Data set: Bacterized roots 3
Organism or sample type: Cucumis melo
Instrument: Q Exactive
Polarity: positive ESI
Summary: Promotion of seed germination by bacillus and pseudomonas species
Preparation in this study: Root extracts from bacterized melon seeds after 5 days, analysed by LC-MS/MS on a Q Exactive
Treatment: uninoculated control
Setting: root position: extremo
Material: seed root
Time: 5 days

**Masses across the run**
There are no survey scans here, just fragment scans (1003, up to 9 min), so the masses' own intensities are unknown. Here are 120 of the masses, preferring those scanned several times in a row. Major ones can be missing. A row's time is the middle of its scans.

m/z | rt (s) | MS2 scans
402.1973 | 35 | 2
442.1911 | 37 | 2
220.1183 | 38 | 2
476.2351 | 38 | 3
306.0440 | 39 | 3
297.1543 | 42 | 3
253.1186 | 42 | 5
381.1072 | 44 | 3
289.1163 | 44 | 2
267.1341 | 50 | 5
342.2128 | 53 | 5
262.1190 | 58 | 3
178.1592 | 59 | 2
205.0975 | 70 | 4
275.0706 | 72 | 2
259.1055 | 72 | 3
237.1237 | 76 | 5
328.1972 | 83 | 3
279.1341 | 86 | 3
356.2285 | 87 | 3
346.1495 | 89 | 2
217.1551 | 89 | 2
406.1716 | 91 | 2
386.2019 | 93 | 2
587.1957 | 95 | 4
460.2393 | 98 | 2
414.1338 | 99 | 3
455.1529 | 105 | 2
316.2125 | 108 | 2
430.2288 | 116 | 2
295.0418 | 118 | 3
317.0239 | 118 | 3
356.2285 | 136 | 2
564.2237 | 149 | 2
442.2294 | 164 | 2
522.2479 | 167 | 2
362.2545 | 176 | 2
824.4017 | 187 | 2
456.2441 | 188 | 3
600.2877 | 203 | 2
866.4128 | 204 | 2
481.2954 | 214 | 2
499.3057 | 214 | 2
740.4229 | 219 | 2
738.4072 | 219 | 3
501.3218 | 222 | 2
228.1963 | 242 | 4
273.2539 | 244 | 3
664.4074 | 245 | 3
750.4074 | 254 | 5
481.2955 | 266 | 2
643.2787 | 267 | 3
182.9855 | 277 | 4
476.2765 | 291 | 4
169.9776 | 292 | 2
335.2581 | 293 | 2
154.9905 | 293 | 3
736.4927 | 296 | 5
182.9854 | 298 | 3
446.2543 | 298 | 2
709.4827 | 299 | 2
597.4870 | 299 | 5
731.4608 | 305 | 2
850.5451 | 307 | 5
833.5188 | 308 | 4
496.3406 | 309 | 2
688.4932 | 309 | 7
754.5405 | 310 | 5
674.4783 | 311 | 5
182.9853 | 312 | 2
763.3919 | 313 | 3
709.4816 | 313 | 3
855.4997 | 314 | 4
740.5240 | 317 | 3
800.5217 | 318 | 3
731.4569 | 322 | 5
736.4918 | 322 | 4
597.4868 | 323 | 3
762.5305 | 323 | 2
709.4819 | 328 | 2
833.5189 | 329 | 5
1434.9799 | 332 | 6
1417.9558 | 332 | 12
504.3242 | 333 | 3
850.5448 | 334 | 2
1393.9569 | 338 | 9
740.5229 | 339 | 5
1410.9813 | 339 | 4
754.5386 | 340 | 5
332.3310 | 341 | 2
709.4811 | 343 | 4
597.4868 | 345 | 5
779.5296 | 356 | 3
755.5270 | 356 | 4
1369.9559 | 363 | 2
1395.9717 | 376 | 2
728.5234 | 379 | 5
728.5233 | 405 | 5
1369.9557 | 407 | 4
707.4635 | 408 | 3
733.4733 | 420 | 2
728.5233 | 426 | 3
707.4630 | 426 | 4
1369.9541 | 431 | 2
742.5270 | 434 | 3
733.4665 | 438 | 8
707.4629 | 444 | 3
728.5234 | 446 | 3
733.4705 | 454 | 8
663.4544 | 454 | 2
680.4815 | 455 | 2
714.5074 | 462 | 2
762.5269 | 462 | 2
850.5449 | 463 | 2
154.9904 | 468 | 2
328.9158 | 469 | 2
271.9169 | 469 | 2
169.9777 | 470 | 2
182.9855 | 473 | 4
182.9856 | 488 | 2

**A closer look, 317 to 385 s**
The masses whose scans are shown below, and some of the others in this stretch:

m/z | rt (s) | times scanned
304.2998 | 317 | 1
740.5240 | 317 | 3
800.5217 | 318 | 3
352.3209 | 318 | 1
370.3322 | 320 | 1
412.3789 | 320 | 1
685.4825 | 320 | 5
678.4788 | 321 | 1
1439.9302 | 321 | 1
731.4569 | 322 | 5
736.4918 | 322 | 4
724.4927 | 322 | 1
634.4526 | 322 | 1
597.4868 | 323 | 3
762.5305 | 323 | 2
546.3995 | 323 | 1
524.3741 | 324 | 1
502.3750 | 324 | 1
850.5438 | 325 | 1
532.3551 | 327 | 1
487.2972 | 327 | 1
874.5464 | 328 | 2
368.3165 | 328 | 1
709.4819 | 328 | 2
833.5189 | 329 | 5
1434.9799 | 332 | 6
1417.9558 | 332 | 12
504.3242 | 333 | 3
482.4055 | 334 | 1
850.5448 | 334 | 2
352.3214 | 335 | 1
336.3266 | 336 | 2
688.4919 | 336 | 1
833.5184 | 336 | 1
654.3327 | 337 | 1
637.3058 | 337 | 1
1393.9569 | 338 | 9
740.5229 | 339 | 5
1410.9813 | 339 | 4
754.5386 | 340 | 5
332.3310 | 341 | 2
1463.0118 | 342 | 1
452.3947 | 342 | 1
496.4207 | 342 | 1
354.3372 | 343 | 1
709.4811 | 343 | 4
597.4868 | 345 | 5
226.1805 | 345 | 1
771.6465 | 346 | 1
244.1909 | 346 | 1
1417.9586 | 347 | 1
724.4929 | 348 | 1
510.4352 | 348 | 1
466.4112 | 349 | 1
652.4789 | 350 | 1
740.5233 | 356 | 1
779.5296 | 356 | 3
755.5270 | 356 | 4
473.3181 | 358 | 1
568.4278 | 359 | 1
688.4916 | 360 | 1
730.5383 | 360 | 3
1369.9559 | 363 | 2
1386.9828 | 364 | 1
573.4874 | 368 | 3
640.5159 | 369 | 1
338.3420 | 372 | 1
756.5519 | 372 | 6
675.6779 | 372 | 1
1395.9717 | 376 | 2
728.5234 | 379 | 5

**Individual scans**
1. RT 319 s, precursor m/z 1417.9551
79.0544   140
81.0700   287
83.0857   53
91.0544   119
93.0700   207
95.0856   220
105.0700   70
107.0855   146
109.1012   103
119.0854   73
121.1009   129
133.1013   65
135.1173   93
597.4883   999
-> The ion is C80H139O16P2+. Another ion of the same compound would help confirm this. Confidence 0.94.
Annotated peaks: 79.0544 C6H7+; 81.0700 C6H9+; 83.0857 C6H11+; 91.0544 C7H7+; 93.0700 C7H9+; 95.0856 C7H11+; 105.0700 C8H9+; 107.0855 C8H11+; 109.1012 C8H13+; 119.0854 C9H11+; 121.1009 C9H13+; 133.1013 C10H13+; 135.1173 C10H15+

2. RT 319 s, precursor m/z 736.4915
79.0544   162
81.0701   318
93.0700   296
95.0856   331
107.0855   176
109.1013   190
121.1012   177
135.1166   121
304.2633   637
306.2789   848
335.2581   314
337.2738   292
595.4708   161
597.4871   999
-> C41H71NO8P+; most likely C41H70NO8P as [M+H]+. No structure assigned. Confidence 0.83. Likely class: Glycerophospholipids. A better scan would help confirm this.
Annotated peaks: 79.0544 C6H7+; 81.0701 C6H9+; 93.0700 C7H9+; 95.0856 C7H11+; 107.0855 C8H11+; 109.1013 C8H13+; 121.1012 C9H13+; 135.1166 C10H15+; 304.2633 C20H34NO+; 306.2789 C20H36NO+; 335.2581 C21H35O3+; 337.2738 C21H37O3+; 597.4871 C39H65O4+

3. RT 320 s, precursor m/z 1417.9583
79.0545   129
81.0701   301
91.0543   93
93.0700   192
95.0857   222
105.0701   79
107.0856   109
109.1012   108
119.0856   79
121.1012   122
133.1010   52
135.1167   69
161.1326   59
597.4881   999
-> C80H139O16P2+; most likely C40H69O8P as [2M+H]+. No structure assigned. Another ion of the same compound would help confirm this. Confidence 0.84.
Annotated peaks: 79.0545 C6H7+; 81.0701 C6H9+; 91.0543 C7H7+; 93.0700 C7H9+; 95.0857 C7H11+; 105.0701 C8H9+; 107.0856 C8H11+; 109.1012 C8H13+; 119.0856 C9H11+; 121.1012 C9H13+; 133.1010 C10H13+; 135.1167 C10H15+; 161.1326 C12H17+

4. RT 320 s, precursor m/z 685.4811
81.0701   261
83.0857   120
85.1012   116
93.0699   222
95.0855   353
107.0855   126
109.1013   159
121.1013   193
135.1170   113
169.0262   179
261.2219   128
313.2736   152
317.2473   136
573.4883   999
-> [M+H]+ of C38H69O8P; a weak lead is CCC=CCC=CCC=CCCCCCCCC(=O)OC(COC(=O)CCCCCCCCCCCCCCC)COP(=O)(O)OC or something close to it. Confidence 0.56. Likely class: Glycerophospholipids.
Annotated peaks: 81.0701 C6H9+; 83.0857 C6H11+; 85.1012 C6H13+; 93.0699 C7H9+; 95.0855 C7H11+; 107.0855 C8H11+; 109.1013 C8H13+; 121.1013 C9H13+; 135.1170 C10H15+; 169.0262 C4H10O5P+; 261.2219 C18H29O+; 313.2736 C19H37O3+; 317.2473 C21H33O2+; 573.4883 C37H65O4+

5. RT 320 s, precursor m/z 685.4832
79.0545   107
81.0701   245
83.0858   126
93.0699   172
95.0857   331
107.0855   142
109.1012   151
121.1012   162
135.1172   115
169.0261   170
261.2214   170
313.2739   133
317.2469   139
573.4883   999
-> [M+H]+ of C38H69O8P; a weak lead is CCC=CCC=CCC=CCCCCCCCC(=O)OC(COC(=O)CCCCCCCCCCCCCCC)COP(=O)(O)OC or something close to it. Confidence 0.56. Likely class: Glycerophospholipids.
Annotated peaks: 79.0545 C6H7+; 81.0701 C6H9+; 83.0858 C6H11+; 93.0699 C7H9+; 95.0857 C7H11+; 107.0855 C8H11+; 109.1012 C8H13+; 121.1012 C9H13+; 135.1172 C10H15+; 169.0261 C4H10O5P+; 261.2214 C18H29O+; 313.2739 C19H37O3+; 317.2469 C21H33O2+; 573.4883 C37H65O4+

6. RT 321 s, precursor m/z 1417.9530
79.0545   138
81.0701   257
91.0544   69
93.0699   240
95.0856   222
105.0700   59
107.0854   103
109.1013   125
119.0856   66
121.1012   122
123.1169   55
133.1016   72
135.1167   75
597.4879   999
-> The ion is C80H139O16P2+. Another ion of the same compound would help confirm this. Confidence 0.94.
Annotated peaks: 79.0545 C6H7+; 81.0701 C6H9+; 91.0544 C7H7+; 93.0699 C7H9+; 95.0856 C7H11+; 105.0700 C8H9+; 107.0854 C8H11+; 109.1013 C8H13+; 119.0856 C9H11+; 121.1012 C9H13+; 123.1169 C9H15+; 133.1016 C10H13+; 135.1167 C10H15+

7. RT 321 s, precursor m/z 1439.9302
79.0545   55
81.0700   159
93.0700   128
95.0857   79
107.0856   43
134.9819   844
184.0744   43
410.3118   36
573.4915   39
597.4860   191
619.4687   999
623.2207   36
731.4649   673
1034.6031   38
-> The ion is C80H138NaO16P2+. Another ion of the same compound would help confirm this. Some main peaks are unassigned, so the spectrum may be mixed.

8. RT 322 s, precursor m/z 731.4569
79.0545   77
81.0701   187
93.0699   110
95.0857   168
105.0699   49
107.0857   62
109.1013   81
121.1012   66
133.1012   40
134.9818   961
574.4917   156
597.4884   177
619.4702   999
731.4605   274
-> Fragments with one fitting formula: 121.1012 C9H13+, 109.1013 C8H13+, 107.0857 C8H11+, 95.0857 C7H11+, 93.0699 C7H9+, 81.0701 C6H9+, 79.0545 C6H7+.

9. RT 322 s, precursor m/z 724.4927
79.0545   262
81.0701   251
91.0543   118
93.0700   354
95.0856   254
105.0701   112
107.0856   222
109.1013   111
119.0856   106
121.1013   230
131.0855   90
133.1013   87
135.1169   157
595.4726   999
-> Tentative composition C40H71NO8P+. Confidence 0.86.
Annotated peaks: 79.0545 C6H7+; 81.0701 C6H9+; 91.0543 C7H7+; 93.0700 C7H9+; 95.0856 C7H11+; 105.0701 C8H9+; 107.0856 C8H11+; 109.1013 C8H13+; 119.0856 C9H11+; 121.1013 C9H13+; 131.0855 C10H11+; 133.1013 C10H13+; 135.1169 C10H15+

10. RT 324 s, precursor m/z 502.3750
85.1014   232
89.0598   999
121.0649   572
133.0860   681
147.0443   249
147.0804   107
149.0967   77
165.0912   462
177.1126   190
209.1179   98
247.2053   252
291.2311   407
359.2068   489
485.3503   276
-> C27H52NO7+; most likely C27H48O7 as [M+NH4]+. No structure assigned. Confidence 0.99.
Annotated peaks: 85.1014 C6H13+; 121.0649 C8H9O+; 147.0443 C9H7O2+; 147.0804 C10H11O+; 149.0967 C10H13O+; 165.0912 C10H13O2+; 209.1179 C12H17O3+; 247.2053 C17H27O+; 359.2068 C18H31O7+
Possible structures for C27H48O7 [M+NH4]+ (probability): CCCCCCC(C)(C)c1ccc(OCCOCCOCCOCCOCCOCCO)cc1 (21%); CCCCCCCCCc1ccc(OCCOCCOCCOCCOCCOCCO)cc1 (14%); not listed (65%)

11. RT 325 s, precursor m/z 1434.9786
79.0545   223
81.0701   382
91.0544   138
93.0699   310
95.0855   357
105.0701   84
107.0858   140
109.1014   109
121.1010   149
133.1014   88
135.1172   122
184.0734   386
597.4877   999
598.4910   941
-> Appears at about the same time as scan 3, and together they fit one molecule, C40H69O8P, as [2M+H]+ there and [2M+NH4]+ here. That would make the ion C80H142NO16P2+.
Annotated peaks: 79.0545 C6H7+; 81.0701 C6H9+; 91.0544 C7H7+; 93.0699 C7H9+; 95.0855 C7H11+; 105.0701 C8H9+; 107.0858 C8H11+; 109.1014 C8H13+; 121.1010 C9H13+; 133.1014 C10H13+; 135.1172 C10H15+; 184.0734 C5H15NO4P+

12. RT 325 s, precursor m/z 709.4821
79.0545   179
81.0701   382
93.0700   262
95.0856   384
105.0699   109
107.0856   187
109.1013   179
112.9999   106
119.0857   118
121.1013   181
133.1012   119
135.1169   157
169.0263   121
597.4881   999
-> Elutes with scan 3, and the two masses fit one molecule, C40H69O8P, as [2M+H]+ there and [M+H]+ here. [M+H]+ of C40H69O8P; a weak lead is CCC=CCC=CCC=CCCCCCCCC(=O)OC(COC(=O)CCCCCCCC=CCC=CCCCCC)COP(=O)(O)OC or something close to it. Confidence 0.56.
Annotated peaks: 79.0545 C6H7+; 81.0701 C6H9+; 93.0700 C7H9+; 95.0856 C7H11+; 105.0699 C8H9+; 107.0856 C8H11+; 109.1013 C8H13+; 112.9999 CH6O4P+; 119.0857 C9H11+; 121.1013 C9H13+; 133.1012 C10H13+; 135.1169 C10H15+; 169.0263 C4H10O5P+; 597.4881 C39H65O4+

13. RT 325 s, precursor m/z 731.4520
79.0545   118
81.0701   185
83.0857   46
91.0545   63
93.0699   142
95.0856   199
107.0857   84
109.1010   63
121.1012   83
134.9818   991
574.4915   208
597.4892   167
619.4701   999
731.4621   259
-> Fragments with one fitting formula: 121.1012 C9H13+, 109.1010 C8H13+, 107.0857 C8H11+, 95.0856 C7H11+, 93.0699 C7H9+, 91.0545 C7H7+, 81.0701 C6H9+, 79.0545 C6H7+.

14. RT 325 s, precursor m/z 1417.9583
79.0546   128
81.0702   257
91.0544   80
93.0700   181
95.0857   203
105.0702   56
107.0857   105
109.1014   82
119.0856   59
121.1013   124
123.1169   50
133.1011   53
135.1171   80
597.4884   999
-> Comes out with scan 12, and together they fit one molecule, C40H69O8P, as [M+H]+ there and [2M+H]+ here. So this ion is probably C80H139O16P2+.
Annotated peaks: 79.0546 C6H7+; 81.0702 C6H9+; 91.0544 C7H7+; 93.0700 C7H9+; 95.0857 C7H11+; 105.0702 C8H9+; 107.0857 C8H11+; 109.1014 C8H13+; 119.0856 C9H11+; 121.1013 C9H13+; 123.1169 C9H15+; 133.1011 C10H13+; 135.1171 C10H15+

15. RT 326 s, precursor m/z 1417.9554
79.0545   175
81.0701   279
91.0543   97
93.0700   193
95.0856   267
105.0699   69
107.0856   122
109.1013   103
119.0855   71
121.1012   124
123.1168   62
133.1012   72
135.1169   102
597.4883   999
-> Elutes with scan 12, and the two masses fit one molecule, C40H69O8P, as [M+H]+ there and [2M+H]+ here. That would make the ion C80H139O16P2+.
Annotated peaks: 79.0545 C6H7+; 81.0701 C6H9+; 91.0543 C7H7+; 93.0700 C7H9+; 95.0856 C7H11+; 105.0699 C8H9+; 107.0856 C8H11+; 109.1013 C8H13+; 119.0855 C9H11+; 121.1012 C9H13+; 123.1168 C9H15+; 133.1012 C10H13+; 135.1169 C10H15+

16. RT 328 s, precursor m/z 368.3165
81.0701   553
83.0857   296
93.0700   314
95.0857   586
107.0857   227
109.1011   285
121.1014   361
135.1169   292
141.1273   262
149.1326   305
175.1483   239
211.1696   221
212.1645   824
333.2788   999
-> Tentatively the lipid FA 20:1 amide of glycine (C22H41NO3, [M+H]+). Confidence 0.53.
Annotated peaks: 81.0701 C6H9+; 83.0857 C6H11+; 93.0700 C7H9+; 95.0857 C7H11+; 107.0857 C8H11+; 109.1011 C8H13+; 121.1014 C9H13+; 135.1169 C10H15+; 141.1273 C9H17O+; 149.1326 C11H17+; 175.1483 C13H19+; 211.1696 C13H23O2+; 212.1645 C12H22NO2+; 333.2788 C22H37O2+

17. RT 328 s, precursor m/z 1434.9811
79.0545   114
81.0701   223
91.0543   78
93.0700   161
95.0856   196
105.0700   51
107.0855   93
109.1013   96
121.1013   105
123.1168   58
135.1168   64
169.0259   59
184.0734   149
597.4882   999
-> Comes out with scan 12, and the two masses fit one molecule, C40H69O8P, as [M+H]+ there and [2M+NH4]+ here. So this ion is probably C80H142NO16P2+.

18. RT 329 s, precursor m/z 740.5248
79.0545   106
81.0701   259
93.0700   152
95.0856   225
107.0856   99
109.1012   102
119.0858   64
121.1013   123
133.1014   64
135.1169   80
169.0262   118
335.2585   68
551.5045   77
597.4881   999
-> Tentative composition C41H75NO8P+. Confidence 0.66.
Annotated peaks: 79.0545 C6H7+; 81.0701 C6H9+; 93.0700 C7H9+; 95.0856 C7H11+; 107.0856 C8H11+; 109.1012 C8H13+; 119.0858 C9H11+; 121.1013 C9H13+; 133.1014 C10H13+; 135.1169 C10H15+; 169.0262 C4H10O5P+; 335.2585 C21H35O3+; 551.5045 C35H67O4+

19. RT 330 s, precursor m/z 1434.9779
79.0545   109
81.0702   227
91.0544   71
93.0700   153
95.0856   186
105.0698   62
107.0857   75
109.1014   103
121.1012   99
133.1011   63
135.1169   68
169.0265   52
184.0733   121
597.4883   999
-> Appears at about the same time as scan 12, and the two masses fit one molecule, C40H69O8P, as [M+H]+ there and [2M+NH4]+ here. The ion is then C80H142NO16P2+.

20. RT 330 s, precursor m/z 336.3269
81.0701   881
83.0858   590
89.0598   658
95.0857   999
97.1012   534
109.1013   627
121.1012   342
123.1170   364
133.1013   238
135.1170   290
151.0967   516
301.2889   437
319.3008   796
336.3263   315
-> Tentative composition C22H42NO+. Confidence 0.87.
Annotated peaks: 81.0701 C6H9+; 83.0858 C6H11+; 95.0857 C7H11+; 97.1012 C7H13+; 109.1013 C8H13+; 121.1012 C9H13+; 123.1170 C9H15+; 133.1013 C10H13+; 135.1170 C10H15+; 301.2889 C22H37+; 319.3008 C22H39O+; 336.3263 C22H42NO+ (precursor)

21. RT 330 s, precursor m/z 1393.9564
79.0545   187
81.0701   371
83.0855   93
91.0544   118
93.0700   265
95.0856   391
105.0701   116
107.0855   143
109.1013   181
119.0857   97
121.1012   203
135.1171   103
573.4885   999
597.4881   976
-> Fragments with one fitting formula: 135.1171 C10H15+, 121.1012 C9H13+, 119.0857 C9H11+, 109.1013 C8H13+, 107.0855 C8H11+, 105.0701 C8H9+, 95.0856 C7H11+, 93.0700 C7H9+, 91.0544 C7H7+, 83.0855 C6H11+, 81.0701 C6H9+, 79.0545 C6H7+.

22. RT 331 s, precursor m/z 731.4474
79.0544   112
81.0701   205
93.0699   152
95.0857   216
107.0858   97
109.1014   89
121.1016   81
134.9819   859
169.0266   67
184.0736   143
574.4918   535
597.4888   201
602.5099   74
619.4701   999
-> Fragments with one fitting formula: 121.1016 C9H13+, 109.1014 C8H13+, 107.0858 C8H11+, 95.0857 C7H11+, 93.0699 C7H9+, 81.0701 C6H9+, 79.0544 C6H7+.

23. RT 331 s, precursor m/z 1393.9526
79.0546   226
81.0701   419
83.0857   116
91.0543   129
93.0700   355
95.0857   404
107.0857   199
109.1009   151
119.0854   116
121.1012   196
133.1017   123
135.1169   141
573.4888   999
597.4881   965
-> Fragments with one fitting formula: 135.1169 C10H15+, 133.1017 C10H13+, 121.1012 C9H13+, 119.0854 C9H11+, 109.1009 C8H13+, 107.0857 C8H11+, 95.0857 C7H11+, 93.0700 C7H9+, 91.0543 C7H7+, 83.0857 C6H11+, 81.0701 C6H9+, 79.0546 C6H7+.

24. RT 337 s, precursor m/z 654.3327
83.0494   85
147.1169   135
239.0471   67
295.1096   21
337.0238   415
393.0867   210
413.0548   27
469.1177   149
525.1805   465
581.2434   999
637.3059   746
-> Tentatively CC(C)(C)c1ccc(OP2(=O)OCC3(CO2)COP(=O)(Oc2ccc(C(C)(C)C)cc2C(C)(C)C)OC3)c(C(C)(C)C)c1 (C33H50O8P2, [M+NH4]+). Confidence 0.66. Likely class: Organic phosphoric acids and derivatives.
Annotated peaks: 83.0494 C5H7O+; 147.1169 C11H15+; 239.0471 C11H12O4P+; 337.0238 C11H15O8P2+; 393.0867 C15H23O8P2+; 469.1177 C21H27O8P2+; 525.1805 C25H35O8P2+; 581.2434 C29H43O8P2+; 637.3059 C33H51O8P2+
Possible structures for C33H50O8P2 [M+NH4]+ (probability): CC(C)(C)c1ccc(OP2(=O)OCC3(CO2)COP(=O)(Oc2ccc(C(C)(C)C)cc2C(C)(C)C)OC3)c(C(C)(C)C)c1 (66%); not listed (34%)

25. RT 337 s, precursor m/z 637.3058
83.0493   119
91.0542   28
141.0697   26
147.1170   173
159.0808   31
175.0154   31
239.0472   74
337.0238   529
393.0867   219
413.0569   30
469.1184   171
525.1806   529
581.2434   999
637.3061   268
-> Comes out with scan 24, and together they fit one molecule, C33H50O8P2, as [M+NH4]+ there and [M+H]+ here. That would make the ion C33H51O8P2+.
Annotated peaks: 83.0493 C5H7O+; 147.1170 C11H15+; 239.0472 C11H12O4P+; 337.0238 C11H15O8P2+; 393.0867 C15H23O8P2+; 469.1184 C21H27O8P2+; 525.1806 C25H35O8P2+; 581.2434 C29H43O8P2+; 637.3061 C33H51O8P2+ (precursor)

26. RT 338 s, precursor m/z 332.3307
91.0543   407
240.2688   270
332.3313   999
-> [M]+ of C23H42N; probably Benzyl-dimethyl-tetradecylammonium, CCCCCCCCCCCCCC[N+](C)(C)Cc1ccccc1 or a near isomer. Confidence 0.86.
Annotated peaks: 91.0543 C7H7+; 240.2688 C16H34N+; 332.3313 C23H42N+ (precursor)

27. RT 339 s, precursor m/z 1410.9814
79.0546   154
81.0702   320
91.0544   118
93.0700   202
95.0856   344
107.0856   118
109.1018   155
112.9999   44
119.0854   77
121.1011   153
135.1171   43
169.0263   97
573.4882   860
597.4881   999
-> Fragments with one fitting formula: 121.1011 C9H13+, 119.0854 C9H11+, 109.1018 C8H13+, 107.0856 C8H11+, 95.0856 C7H11+, 93.0700 C7H9+, 91.0544 C7H7+, 81.0702 C6H9+, 79.0546 C6H7+.

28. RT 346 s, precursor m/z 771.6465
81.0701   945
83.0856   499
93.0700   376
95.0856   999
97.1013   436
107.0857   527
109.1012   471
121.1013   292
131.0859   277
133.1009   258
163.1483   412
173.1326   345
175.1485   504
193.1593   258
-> Fragments with one fitting formula: 173.1326 C13H17+, 163.1483 C12H19+, 133.1009 C10H13+, 131.0859 C10H11+, 121.1013 C9H13+, 109.1012 C8H13+, 107.0857 C8H11+, 97.1013 C7H13+, 95.0856 C7H11+, 93.0700 C7H9+, 83.0856 C6H11+, 81.0701 C6H9+.

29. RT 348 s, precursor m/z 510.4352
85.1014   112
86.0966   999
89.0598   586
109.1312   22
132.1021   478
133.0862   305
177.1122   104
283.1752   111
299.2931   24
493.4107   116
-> Tentative composition C27H60NO7+. Confidence 0.66.
Annotated peaks: 85.1014 C6H13+; 283.1752 C12H27O7+; 493.4107 C27H57O7+

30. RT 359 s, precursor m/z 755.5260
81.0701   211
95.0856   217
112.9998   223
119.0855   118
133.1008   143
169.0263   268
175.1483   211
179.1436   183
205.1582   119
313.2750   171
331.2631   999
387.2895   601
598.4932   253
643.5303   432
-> Fragments with one fitting formula: 133.1008 C10H13+, 119.0855 C9H11+, 95.0856 C7H11+, 81.0701 C6H9+.

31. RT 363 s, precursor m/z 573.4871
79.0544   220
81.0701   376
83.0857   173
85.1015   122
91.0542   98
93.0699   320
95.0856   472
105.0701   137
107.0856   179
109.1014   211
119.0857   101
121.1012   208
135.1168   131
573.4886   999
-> Tentative formulas, best first: C37H65O4+, score 0.68. Assuming C37H65O4+: fragment formulas: 135.1168 C10H15+, 121.1012 C9H13+, 119.0857 C9H11+, 109.1014 C8H13+, 107.0856 C8H11+, 105.0701 C8H9+, 95.0856 C7H11+, 93.0699 C7H9+, 91.0542 C7H7+, 85.1015 C6H13+, 83.0857 C6H11+, 81.0701 C6H9+, 79.0544 C6H7+.

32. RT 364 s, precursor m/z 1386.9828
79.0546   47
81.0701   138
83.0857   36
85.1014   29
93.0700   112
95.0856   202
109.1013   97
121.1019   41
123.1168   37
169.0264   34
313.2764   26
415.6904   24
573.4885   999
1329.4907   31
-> The ion is C76H142NO16P2+. Another ion of the same compound would help confirm this. Some main peaks are unassigned, so the spectrum may be mixed.

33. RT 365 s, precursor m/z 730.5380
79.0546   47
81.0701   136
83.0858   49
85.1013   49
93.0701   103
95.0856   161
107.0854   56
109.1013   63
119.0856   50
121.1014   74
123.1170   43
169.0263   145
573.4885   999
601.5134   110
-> C40H77NO8P+; most likely C40H73O8P as [M+NH4]+. No structure assigned. Confidence 0.95. Likely class: Glycerophospholipids.
Annotated peaks: 79.0546 C6H7+; 81.0701 C6H9+; 83.0858 C6H11+; 85.1013 C6H13+; 93.0701 C7H9+; 95.0856 C7H11+; 107.0854 C8H11+; 109.1013 C8H13+; 119.0856 C9H11+; 121.1014 C9H13+; 123.1170 C9H15+; 169.0263 C4H10O5P+; 573.4885 C37H65O4+
Possible structures for C40H73O8P [M+NH4]+ (probability): CCC=CCC=CCC=CCCCCCCCCCC(=O)OC(COC(=O)CCCCCCCCCCCCCCC)COP(=O)(O)OC (10%); CCC=CCC=CCC=CCCCCCCCC(=O)OC(COC(=O)CCCCCCCCCCCCCCC)COP(=O)(O)OCCC (in silico) (5%); CCC=CCC=CCC=CCCCCCCCC(=O)OC(COC(=O)CCCCCCCCCCCCCCCCC)COP(=O)(O)OC (4%); not listed (81%)

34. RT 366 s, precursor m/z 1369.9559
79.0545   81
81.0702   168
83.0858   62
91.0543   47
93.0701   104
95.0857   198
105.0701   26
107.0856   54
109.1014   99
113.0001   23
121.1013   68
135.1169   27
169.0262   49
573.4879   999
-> Tentative composition C76H139O16P2+. Some main peaks are unassigned, so the spectrum may be mixed.

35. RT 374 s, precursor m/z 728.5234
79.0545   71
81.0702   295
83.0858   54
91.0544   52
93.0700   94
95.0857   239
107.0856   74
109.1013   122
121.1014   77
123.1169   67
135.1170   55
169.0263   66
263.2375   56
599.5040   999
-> [M+NH4]+ of C40H71O8P; probably CCCCCC=CCC=CCCCCCCCC(=O)OCC(COP(=O)(O)OC)OC(=O)CCCCCCCC=CCC=CCCCCC or a near isomer. Confidence 0.74. Likely class: Glycerophospholipids.
Annotated peaks: 79.0545 C6H7+; 81.0702 C6H9+; 83.0858 C6H11+; 91.0544 C7H7+; 93.0700 C7H9+; 95.0857 C7H11+; 107.0856 C8H11+; 109.1013 C8H13+; 121.1014 C9H13+; 123.1169 C9H15+; 135.1170 C10H15+; 169.0263 C4H10O5P+; 263.2375 C18H31O+; 599.5040 C39H67O4+

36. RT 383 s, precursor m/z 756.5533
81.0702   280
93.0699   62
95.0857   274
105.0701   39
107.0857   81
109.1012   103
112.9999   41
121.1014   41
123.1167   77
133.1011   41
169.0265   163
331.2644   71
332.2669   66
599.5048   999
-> Tentative composition C42H79NO8P+. Confidence 0.75.
Annotated peaks: 81.0702 C6H9+; 93.0699 C7H9+; 95.0857 C7H11+; 107.0857 C8H11+; 109.1012 C8H13+; 112.9999 CH6O4P+; 121.1014 C9H13+; 123.1167 C9H15+; 133.1011 C10H13+; 169.0265 C4H10O5P+; 331.2644 C22H35O2+; 599.5048 C39H67O4+

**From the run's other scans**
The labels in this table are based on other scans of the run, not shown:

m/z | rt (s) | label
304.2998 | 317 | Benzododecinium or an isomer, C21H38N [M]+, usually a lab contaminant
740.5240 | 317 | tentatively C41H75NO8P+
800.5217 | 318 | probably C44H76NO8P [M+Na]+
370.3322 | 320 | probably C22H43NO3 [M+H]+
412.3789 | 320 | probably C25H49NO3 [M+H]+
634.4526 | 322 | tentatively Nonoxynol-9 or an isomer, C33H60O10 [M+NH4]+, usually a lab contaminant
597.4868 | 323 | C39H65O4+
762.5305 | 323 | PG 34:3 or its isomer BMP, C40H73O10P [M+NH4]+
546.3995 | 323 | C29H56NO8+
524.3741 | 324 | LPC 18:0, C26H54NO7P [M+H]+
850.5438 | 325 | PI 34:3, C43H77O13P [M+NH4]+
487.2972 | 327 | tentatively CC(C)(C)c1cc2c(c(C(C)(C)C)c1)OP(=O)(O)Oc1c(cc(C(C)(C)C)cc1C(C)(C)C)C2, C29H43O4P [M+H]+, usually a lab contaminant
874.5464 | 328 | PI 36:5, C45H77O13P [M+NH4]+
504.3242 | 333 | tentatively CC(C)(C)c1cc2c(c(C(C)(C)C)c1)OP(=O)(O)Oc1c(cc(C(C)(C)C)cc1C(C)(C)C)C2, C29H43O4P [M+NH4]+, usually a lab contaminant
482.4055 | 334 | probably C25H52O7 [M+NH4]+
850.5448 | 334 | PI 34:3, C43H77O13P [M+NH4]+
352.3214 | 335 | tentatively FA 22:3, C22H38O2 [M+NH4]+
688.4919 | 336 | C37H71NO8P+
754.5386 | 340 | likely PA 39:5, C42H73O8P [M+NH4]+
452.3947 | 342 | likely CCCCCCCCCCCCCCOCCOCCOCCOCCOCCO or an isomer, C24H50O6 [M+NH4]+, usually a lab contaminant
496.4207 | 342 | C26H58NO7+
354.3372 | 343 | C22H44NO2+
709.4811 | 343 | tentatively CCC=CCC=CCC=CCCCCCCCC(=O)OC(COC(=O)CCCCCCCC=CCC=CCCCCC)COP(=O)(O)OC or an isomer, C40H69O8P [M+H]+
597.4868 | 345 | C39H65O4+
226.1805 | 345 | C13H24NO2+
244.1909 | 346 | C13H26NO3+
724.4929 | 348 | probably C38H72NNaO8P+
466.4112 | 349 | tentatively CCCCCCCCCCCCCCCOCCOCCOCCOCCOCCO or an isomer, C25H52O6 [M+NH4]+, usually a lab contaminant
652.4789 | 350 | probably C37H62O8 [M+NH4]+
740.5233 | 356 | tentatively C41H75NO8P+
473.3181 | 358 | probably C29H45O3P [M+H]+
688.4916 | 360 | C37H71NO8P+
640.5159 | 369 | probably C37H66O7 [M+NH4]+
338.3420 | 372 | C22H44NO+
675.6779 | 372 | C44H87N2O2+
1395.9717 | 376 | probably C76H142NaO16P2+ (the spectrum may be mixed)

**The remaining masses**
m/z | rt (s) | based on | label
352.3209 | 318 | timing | probably [M+H-H2O]+ of the molecule that gives 370.3322 (C22H43NO3)
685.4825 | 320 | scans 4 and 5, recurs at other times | tentatively CCC=CCC=CCC=CCCCCCCCC(=O)OC(COC(=O)CCCCCCCCCCCCCCC)COP(=O)(O)OC or an isomer, C38H69O8P [M+H]+ (perhaps background, or a peak's tail)
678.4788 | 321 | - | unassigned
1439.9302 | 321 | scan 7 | probably C80H138NaO16P2+ (the spectrum may be mixed)
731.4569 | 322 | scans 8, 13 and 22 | unassigned
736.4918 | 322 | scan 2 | probably C41H70NO8P [M+H]+
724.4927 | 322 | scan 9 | tentatively C40H71NO8P+
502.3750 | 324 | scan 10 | probably C27H48O7 [M+NH4]+
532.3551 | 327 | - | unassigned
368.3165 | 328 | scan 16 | tentatively FA 20:1 amide of glycine, C22H41NO3 [M+H]+
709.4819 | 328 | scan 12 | tentatively CCC=CCC=CCC=CCCCCCCCC(=O)OC(COC(=O)CCCCCCCC=CCC=CCCCCC)COP(=O)(O)OC or an isomer, C40H69O8P [M+H]+
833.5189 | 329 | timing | probably [M+H]+ of the molecule that gives 850.5438 (PI 34:3)
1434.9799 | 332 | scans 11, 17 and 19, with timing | probably [2M+NH4]+ of the molecule that gives 709.4819 (C40H69O8P)
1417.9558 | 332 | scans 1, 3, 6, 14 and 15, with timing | probably [2M+H]+ of the molecule that gives 709.4819 (C40H69O8P)
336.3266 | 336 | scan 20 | tentatively C22H42NO+
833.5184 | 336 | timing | probably [M+H]+ of the molecule that gives 850.5448 (PI 34:3)
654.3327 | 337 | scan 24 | tentatively CC(C)(C)c1ccc(OP2(=O)OCC3(CO2)COP(=O)(Oc2ccc(C(C)(C)C)cc2C(C)(C)C)OC3)c(C(C)(C)C)c1, C33H50O8P2 [M+NH4]+, usually a lab contaminant
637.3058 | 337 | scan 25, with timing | probably [M+H]+ of the molecule that gives 654.3327 (C33H50O8P2), usually a lab contaminant
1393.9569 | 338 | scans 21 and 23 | unassigned
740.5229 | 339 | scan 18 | tentatively C41H75NO8P+
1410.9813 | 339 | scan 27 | unassigned
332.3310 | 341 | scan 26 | likely Benzyl-dimethyl-tetradecylammonium or an isomer, C23H42N [M]+, usually a lab contaminant
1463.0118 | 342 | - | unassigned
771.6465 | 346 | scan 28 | unassigned
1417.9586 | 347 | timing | probably [2M+H]+ of the molecule that gives 709.4811 (C40H69O8P)
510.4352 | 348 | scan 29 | tentatively C27H60NO7+
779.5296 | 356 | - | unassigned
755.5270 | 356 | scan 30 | unassigned
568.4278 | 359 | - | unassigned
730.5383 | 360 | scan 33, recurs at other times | probably C40H73O8P [M+NH4]+ (perhaps background, or a peak's tail)
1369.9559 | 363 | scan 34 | tentatively C76H139O16P2+ (the spectrum may be mixed)
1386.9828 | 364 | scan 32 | probably C76H142NO16P2+ (the spectrum may be mixed)
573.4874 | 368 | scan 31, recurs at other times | unassigned (perhaps background, or a peak's tail)
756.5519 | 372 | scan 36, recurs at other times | tentatively C42H79NO8P+ (perhaps background, or a peak's tail)
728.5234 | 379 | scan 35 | likely CCCCCC=CCC=CCCCCCCCC(=O)OCC(COP(=O)(O)OC)OC(=O)CCCCCCCC=CCC=CCCCCC or an isomer, C40H71O8P [M+NH4]+

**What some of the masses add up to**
- At 320 s, 2 masses probably come from one molecule, C22H43NO3: 370.3322 [M+H]+ and 352.3209 [M+H-H2O]+.
- At 325 s, 2 masses probably come from one molecule, PI 34:3 (C43H77O13P): 850.5438 [M+NH4]+ and 833.5189 [M+H]+.
- At 328 s, 3 masses probably come from one molecule, tentatively CCC=CCC=CCC=CCCCCCCCC(=O)OC(COC(=O)CCCCCCCC=CCC=CCCCCC)COP(=O)(O)OC or an isomer (C40H69O8P): 709.4819 [M+H]+, 1417.9558 [2M+H]+ and 1434.9799 [2M+NH4]+.
- At 334 s, 2 masses probably come from one molecule, PI 34:3 (C43H77O13P): 850.5448 [M+NH4]+ and 833.5184 [M+H]+.
- At 337 s, 2 masses probably come from one molecule, tentatively CC(C)(C)c1ccc(OP2(=O)OCC3(CO2)COP(=O)(Oc2ccc(C(C)(C)C)cc2C(C)(C)C)OC3)c(C(C)(C)C)c1 (C33H50O8P2), usually a lab contaminant: 654.3327 [M+NH4]+ and 637.3058 [M+H]+.
- At 343 s, 2 masses probably come from one molecule, tentatively CCC=CCC=CCC=CCCCCCCCC(=O)OC(COC(=O)CCCCCCCC=CCC=CCCCCC)COP(=O)(O)OC or an isomer (C40H69O8P): 709.4811 [M+H]+ and 1417.9586 [2M+H]+.